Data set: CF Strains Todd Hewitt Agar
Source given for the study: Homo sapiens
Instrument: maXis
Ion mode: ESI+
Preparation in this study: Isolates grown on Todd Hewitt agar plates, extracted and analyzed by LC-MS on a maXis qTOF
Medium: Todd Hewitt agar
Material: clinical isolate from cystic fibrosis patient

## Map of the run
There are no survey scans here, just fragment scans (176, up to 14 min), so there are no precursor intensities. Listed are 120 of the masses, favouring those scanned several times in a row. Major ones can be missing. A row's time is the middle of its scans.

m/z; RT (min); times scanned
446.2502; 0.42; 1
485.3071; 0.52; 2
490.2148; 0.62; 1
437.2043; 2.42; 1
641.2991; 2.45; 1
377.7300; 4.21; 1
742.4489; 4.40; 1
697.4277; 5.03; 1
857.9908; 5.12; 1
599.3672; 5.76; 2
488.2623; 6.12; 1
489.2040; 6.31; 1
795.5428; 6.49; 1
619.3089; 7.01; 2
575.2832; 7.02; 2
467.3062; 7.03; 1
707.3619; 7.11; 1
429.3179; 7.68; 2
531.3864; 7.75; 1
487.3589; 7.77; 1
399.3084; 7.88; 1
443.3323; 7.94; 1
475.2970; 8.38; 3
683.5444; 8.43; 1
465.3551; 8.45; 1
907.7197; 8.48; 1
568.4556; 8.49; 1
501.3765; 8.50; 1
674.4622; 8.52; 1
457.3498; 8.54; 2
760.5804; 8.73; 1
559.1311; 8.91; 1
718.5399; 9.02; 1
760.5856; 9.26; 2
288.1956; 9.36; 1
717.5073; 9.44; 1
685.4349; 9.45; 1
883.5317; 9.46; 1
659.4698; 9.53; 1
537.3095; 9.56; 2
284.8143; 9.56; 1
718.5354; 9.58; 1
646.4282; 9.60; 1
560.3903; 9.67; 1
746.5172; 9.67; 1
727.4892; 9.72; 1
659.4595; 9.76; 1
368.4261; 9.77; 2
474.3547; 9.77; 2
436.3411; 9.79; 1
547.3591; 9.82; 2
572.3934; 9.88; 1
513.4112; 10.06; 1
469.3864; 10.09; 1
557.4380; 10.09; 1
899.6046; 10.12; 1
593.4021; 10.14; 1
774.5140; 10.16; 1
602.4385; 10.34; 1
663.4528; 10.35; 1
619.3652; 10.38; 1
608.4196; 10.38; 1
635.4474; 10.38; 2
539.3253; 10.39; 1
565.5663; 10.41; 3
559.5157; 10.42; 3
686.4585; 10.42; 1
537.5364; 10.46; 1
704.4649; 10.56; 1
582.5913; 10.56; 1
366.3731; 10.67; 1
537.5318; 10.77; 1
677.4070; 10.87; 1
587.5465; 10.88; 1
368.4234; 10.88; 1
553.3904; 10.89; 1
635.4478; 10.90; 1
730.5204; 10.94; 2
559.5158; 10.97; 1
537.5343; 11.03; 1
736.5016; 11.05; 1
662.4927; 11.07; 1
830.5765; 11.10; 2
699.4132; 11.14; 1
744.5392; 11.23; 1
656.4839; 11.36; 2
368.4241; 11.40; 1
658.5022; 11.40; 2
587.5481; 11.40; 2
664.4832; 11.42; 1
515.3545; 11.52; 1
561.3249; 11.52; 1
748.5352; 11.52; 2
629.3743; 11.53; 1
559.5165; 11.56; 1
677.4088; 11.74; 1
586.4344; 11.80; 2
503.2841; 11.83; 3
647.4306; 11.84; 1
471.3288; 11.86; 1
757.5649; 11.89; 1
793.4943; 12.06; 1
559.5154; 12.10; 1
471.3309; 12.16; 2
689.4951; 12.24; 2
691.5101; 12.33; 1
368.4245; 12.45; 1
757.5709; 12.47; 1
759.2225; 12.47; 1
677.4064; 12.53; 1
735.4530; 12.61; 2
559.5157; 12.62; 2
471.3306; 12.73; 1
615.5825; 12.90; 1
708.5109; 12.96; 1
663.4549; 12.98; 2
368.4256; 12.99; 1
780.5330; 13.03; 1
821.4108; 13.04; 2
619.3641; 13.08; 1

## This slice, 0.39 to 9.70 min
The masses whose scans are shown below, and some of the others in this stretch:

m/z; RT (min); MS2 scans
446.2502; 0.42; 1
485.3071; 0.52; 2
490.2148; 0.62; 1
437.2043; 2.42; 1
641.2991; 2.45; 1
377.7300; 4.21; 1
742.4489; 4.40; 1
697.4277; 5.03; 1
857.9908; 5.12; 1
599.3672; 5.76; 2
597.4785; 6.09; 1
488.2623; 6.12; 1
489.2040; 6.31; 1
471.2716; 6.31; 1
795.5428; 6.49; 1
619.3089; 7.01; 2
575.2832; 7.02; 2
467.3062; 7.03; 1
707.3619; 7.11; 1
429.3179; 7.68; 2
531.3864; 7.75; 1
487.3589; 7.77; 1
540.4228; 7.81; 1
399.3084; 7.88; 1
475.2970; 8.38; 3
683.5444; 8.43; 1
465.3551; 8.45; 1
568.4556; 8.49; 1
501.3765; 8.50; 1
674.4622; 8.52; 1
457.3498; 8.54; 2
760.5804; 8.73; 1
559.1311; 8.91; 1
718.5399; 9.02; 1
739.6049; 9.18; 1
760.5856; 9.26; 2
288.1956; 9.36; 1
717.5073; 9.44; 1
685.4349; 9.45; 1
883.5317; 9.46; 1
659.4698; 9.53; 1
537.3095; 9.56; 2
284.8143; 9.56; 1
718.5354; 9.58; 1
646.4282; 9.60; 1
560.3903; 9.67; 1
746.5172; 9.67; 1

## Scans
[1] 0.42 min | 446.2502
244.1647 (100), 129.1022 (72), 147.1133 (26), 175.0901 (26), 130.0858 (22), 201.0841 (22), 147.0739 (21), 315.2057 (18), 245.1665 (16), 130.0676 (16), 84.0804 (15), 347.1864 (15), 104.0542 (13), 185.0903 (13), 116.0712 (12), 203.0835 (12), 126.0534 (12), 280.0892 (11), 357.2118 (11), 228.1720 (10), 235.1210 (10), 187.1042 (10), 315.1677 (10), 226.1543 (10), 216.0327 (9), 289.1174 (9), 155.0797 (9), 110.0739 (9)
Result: Low-mass fragments fit 116.0712 C5H10NO2+, 84.0804 C5H10N+. No formula scored well. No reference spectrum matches.

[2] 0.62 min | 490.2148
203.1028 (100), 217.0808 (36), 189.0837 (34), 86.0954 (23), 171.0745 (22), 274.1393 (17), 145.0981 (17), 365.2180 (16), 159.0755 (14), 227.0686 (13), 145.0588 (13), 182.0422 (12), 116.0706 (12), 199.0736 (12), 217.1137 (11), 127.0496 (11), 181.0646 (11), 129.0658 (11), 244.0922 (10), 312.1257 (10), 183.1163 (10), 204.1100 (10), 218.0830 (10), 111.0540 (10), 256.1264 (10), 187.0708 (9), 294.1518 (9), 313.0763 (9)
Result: Low-mass fragments fit 116.0706 C5H10NO2+, 86.0954 C5H12N+. Possible markers: 86.0954 (leucine or isoleucine immonium). No formula scored well. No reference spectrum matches.

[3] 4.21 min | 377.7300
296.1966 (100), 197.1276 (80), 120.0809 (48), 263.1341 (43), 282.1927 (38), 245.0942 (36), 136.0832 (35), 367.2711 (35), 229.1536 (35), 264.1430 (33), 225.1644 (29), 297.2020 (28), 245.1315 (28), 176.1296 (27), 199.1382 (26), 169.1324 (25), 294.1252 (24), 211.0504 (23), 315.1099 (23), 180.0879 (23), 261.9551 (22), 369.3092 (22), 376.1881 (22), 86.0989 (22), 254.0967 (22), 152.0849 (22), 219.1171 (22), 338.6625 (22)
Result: Low-mass fragments fit 120.0809 C8H10N+. Possible markers: 120.0809 (phenylalanine immonium). No formula scored well. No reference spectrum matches.

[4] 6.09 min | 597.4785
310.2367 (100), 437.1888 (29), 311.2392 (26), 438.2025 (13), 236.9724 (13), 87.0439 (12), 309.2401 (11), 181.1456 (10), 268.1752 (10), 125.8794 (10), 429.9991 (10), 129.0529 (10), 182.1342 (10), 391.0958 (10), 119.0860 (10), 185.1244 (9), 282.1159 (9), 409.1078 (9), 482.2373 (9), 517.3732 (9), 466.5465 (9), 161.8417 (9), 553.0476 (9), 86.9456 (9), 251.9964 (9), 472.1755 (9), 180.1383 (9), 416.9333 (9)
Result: Low-mass fragments fit 119.0860 C9H11+, 87.0439 C4H7O2+. No formula scored well. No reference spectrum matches.

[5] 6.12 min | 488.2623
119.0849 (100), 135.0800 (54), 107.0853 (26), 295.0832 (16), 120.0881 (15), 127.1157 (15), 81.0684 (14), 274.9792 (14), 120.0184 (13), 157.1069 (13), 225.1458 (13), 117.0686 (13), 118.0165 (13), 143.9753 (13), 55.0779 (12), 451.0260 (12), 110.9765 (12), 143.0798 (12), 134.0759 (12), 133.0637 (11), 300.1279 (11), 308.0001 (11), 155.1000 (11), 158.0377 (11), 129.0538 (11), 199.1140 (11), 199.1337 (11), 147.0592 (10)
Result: Best ion formula, uncertain: C27H38NO7+.

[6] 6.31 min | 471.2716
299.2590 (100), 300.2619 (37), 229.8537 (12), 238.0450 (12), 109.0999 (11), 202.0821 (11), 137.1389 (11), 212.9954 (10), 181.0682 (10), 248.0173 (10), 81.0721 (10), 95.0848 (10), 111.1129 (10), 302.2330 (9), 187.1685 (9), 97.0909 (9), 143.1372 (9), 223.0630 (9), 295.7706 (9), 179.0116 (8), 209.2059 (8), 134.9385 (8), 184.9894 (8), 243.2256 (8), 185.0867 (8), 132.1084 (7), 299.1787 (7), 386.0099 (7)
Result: Likely the lipid LPG 15:0 (C21H43O9P, [M+H]+). Estimated probability 0.75.
Peaks: m/z 299.2590 C18H35O3+; m/z 187.1685 C11H23O2+; m/z 109.0999 C8H13+; m/z 95.0848 C7H11+

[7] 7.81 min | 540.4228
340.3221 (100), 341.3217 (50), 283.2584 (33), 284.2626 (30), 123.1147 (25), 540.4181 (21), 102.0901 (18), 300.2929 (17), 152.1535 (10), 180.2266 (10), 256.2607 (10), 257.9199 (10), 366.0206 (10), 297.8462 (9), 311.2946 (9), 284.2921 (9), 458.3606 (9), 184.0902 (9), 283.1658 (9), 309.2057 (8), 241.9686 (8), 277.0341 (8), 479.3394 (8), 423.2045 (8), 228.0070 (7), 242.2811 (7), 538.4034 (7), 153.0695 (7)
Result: Best ion formula, uncertain: C31H58NO6+. This scan alone may not settle the call. Much of the strong signal is not assigned to this ion.

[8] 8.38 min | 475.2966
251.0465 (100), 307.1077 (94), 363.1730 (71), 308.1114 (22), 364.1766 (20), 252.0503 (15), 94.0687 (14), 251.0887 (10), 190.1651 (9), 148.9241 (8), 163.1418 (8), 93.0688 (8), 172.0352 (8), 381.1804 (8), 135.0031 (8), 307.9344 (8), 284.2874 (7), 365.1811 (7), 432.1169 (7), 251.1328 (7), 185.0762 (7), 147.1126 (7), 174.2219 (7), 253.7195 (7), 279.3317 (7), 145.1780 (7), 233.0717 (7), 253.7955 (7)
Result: Best ion formula, uncertain: C28H44O4P+. This scan alone may not settle the call. Estimated probability 0.80.
Peaks: m/z 363.1730 C20H28O4P+; m/z 307.1077 C16H20O4P+; m/z 93.0688 C7H9+
Chance of each structure for C28H43O4P [M+H]+: CC(C)(C)CC(C)(C)c1ccc(OP(=O)(O)Oc2ccc(C(C)(C)CC(C)(C)C)cc2)cc1 (14%); bis(2,4-ditert-butylphenyl) hydrogen phosphate, CC(C)(C)c1ccc(OP(=O)(O)Oc2ccc(C(C)(C)C)cc2C(C)(C)C)c(C(C)(C)C)c1 (5%); something else (81%)

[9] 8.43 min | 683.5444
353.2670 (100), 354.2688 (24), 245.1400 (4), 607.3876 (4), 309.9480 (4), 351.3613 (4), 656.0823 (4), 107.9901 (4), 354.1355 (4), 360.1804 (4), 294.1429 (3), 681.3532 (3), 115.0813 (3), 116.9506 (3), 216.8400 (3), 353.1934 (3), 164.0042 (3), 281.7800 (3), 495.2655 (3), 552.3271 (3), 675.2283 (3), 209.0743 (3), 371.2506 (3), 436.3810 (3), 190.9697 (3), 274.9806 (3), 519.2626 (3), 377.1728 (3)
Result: Ion formula C38H76NaO8+; adduct and structure open. This scan alone may not settle the call. Estimated probability 0.93.

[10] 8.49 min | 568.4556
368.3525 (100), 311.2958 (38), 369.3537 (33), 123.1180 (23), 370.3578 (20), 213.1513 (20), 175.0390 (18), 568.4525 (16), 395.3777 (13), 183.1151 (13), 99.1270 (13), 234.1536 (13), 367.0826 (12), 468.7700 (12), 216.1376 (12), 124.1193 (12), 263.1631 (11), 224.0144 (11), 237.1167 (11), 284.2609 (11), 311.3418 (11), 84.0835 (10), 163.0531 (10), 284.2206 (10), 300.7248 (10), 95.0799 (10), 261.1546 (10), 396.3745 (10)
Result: Ion C33H62NO6+, likely [M+H]+ of C33H61NO6; structure open. This scan alone may not settle the call. Estimated probability 0.82.
Peaks: m/z 568.4525 C33H62NO6+ precursor; m/z 368.3525 C23H46NO2+; m/z 311.2958 C20H39O2+; m/z 284.2206 C16H30NO3+; m/z 263.1631 C16H23O3+; m/z 216.1376 C14H18NO+; m/z 183.1151 C14H15+; m/z 175.0390 C10H7O3+; m/z 163.0531 C13H7+
Chance of each structure for C33H61NO6 [M+H]+: CCCCCCCCCCCCCCCCCC(=O)OCCN1C(C)(C)CC(OC(=O)CCC(=O)O)CC1(C)C (in silico) (18%); something else (82%)

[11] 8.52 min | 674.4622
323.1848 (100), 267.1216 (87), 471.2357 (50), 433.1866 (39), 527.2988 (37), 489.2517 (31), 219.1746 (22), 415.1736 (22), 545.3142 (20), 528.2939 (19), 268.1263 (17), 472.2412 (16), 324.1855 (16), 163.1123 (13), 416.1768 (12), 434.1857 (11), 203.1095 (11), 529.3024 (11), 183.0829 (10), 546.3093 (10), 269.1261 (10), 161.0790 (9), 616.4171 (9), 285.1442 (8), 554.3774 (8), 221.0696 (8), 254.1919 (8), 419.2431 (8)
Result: Best ion formula, uncertain: C39H64NO8+. Another ion of the same compound would help confirm this.

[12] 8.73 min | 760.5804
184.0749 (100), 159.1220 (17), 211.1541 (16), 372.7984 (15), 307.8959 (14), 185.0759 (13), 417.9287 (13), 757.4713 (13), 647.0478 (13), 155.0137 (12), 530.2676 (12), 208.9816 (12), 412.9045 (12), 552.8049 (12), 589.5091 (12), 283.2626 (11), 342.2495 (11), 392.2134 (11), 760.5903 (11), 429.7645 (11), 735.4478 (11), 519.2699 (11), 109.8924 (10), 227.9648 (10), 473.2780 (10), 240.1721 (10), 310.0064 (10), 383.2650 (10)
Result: Best ion formula, uncertain: C42H83NO8P+. Much of the strong signal is not assigned to this ion.

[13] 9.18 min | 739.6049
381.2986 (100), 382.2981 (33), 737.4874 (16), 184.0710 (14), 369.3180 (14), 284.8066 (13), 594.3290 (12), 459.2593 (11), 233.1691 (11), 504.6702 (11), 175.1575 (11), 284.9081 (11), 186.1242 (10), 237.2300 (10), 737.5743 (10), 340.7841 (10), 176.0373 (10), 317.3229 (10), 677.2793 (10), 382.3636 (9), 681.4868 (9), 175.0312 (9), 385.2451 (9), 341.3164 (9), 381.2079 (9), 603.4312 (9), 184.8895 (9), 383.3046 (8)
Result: Ion formula C42H84NaO8+; adduct and structure open. This scan alone may not settle the call. Much of the strong signal is not assigned to this ion.

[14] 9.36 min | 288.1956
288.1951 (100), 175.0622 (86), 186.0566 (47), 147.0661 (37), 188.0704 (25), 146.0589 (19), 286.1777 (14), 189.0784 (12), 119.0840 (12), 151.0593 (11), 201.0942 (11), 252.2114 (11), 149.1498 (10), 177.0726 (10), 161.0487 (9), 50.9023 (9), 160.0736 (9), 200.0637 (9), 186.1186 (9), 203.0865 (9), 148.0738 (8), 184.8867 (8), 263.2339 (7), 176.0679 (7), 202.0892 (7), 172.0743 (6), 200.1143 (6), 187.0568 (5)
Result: Ion formula C18H26NO2+; adduct and structure open. This scan alone may not settle the call. Estimated probability 0.95.
Peaks: m/z 288.1951 C18H26NO2+ precursor; m/z 188.0704 C11H10NO2+; m/z 172.0743 C11H10NO+; m/z 146.0589 C9H8NO+; m/z 119.0840 C9H11+

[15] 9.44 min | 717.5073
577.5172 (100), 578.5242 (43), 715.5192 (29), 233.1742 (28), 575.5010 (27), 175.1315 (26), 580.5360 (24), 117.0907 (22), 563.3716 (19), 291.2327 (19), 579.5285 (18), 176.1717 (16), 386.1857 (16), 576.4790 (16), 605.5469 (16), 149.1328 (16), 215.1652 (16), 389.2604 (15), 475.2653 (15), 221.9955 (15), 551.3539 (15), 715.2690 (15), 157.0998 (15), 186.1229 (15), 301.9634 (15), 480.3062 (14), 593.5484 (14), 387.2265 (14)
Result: Best ion formula, uncertain: C39H74O9P+. This scan alone may not settle the call. Estimated probability 0.72.
Peaks: m/z 593.5484 C38H73O4+; m/z 577.5172 C37H69O4+; m/z 575.5010 C37H67O4+; m/z 563.3716 C29H56O8P+; m/z 387.2265 C20H36O5P+; m/z 291.2327 C19H31O2+; m/z 233.1742 C12H25O4+; m/z 215.1652 C12H23O3+; m/z 175.1315 C9H19O3+; m/z 157.0998 C12H13+; m/z 149.1328 C11H17+; m/z 117.0907 C6H13O2+
Chance of each structure for C39H73O9P [M+H]+: Phosphatidyl ethanol, CCCCCCC=CCCCCCCCC(=O)OC(COC(=O)CCCCCCCC=CCCCCCCCC)COP(=O)(O)OCCO (24%); CCCCCCC=CCCCCCCCCCC(=O)OC(COC(=O)CCCCCCCC=CCCCCCC)COP(=O)(O)OCCO (18%); something else (58%)

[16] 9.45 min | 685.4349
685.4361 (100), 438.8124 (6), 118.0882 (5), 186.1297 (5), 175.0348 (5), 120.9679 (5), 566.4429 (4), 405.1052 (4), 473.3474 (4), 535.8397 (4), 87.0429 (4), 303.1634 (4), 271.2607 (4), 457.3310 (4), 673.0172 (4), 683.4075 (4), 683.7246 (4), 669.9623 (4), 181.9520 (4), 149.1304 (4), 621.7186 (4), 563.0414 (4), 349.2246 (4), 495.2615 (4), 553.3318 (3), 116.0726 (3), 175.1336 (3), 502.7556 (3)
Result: Ion formula C42H63NaO4P+; adduct and structure open. Another ion of the same compound would help confirm this.

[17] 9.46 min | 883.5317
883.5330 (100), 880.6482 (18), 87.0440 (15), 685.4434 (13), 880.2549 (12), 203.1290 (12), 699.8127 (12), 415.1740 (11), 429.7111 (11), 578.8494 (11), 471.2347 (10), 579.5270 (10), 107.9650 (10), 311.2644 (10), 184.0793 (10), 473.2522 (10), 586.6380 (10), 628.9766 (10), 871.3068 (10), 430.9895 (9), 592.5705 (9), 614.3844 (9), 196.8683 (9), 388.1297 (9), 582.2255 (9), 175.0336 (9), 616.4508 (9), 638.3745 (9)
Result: Best ion formula, uncertain: C45H81NaO13P+. Another ion of the same compound would help confirm this.

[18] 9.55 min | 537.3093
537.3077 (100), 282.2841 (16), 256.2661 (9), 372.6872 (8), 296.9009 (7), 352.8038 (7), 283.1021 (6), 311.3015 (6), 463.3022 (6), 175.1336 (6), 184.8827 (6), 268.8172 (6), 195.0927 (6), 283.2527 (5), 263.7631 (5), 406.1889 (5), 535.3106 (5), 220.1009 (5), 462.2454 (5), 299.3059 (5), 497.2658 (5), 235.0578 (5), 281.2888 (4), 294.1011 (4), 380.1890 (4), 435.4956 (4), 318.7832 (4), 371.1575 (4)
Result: Best ion formula, uncertain: C31H47NaO4P+. Another ion of the same compound would help confirm this.

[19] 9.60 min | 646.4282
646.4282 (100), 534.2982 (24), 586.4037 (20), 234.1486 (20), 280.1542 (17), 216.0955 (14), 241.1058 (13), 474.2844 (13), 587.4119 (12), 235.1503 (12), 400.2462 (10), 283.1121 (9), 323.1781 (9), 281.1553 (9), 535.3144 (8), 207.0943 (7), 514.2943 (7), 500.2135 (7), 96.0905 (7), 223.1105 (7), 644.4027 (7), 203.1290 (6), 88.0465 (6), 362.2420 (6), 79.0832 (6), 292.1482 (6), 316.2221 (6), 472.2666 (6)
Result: Mass differences fit C2H4O2 to 586.4037. No formula scored well. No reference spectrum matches.

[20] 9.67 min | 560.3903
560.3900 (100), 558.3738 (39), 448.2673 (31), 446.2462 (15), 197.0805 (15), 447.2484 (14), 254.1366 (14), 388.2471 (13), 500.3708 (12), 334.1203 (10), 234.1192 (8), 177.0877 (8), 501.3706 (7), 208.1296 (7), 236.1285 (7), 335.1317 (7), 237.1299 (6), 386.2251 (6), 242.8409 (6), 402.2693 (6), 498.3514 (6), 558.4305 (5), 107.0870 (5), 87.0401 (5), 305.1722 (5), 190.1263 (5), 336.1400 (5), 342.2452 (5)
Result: Best ion formula, uncertain: C31H55NNaO6+. This scan alone may not settle the call. Estimated probability 0.74.
Peaks: m/z 560.3900 C31H55NNaO6+ precursor; m/z 498.3514 C29H49NNaO4+ (loss of C2H6O2); m/z 448.2673 C23H39NNaO6+; m/z 446.2462 C23H37NNaO6+; m/z 388.2471 C21H35NNaO4+; m/z 336.1400 C15H23NNaO6+; m/z 236.1285 C13H18NO3+; m/z 208.1296 C10H19NNaO2+; m/z 197.0805 C10H13O4+; m/z 177.0877 C9H14NaO2+

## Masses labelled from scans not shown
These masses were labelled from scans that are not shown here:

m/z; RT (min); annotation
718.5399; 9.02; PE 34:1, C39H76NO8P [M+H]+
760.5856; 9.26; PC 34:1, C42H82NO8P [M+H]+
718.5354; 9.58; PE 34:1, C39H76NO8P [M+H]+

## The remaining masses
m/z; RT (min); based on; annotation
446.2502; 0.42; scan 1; no label
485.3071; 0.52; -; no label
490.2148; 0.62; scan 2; no label
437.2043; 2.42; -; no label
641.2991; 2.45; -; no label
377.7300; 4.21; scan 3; no label
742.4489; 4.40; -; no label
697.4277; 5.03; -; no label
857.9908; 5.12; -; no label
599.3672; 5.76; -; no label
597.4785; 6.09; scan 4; no label
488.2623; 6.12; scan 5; tentatively C27H38NO7+
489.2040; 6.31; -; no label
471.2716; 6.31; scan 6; likely LPG 15:0, C21H43O9P [M+H]+
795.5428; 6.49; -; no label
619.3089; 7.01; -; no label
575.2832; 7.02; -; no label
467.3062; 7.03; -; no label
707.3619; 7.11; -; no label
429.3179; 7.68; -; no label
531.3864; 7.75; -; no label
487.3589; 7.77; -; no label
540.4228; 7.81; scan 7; tentatively C31H58NO6+ (the spectrum may be mixed)
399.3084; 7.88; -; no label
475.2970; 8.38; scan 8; tentatively C28H44O4P+
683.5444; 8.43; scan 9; probably C38H76NaO8+
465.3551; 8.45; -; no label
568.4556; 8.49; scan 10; probably C33H61NO6 [M+H]+
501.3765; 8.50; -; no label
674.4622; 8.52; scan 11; tentatively C39H64NO8+
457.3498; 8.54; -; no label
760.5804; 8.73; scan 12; tentatively C42H83NO8P+ (the spectrum may be mixed)
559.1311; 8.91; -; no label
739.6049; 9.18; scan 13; probably C42H84NaO8+ (the spectrum may be mixed)
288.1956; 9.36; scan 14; probably C18H26NO2+
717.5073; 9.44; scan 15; tentatively C39H74O9P+
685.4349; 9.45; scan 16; probably C42H63NaO4P+
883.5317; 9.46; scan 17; tentatively C45H81NaO13P+
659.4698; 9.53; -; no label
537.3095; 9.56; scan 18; tentatively C31H47NaO4P+
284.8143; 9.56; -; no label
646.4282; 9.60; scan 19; no label
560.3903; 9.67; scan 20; tentatively C31H55NNaO6+
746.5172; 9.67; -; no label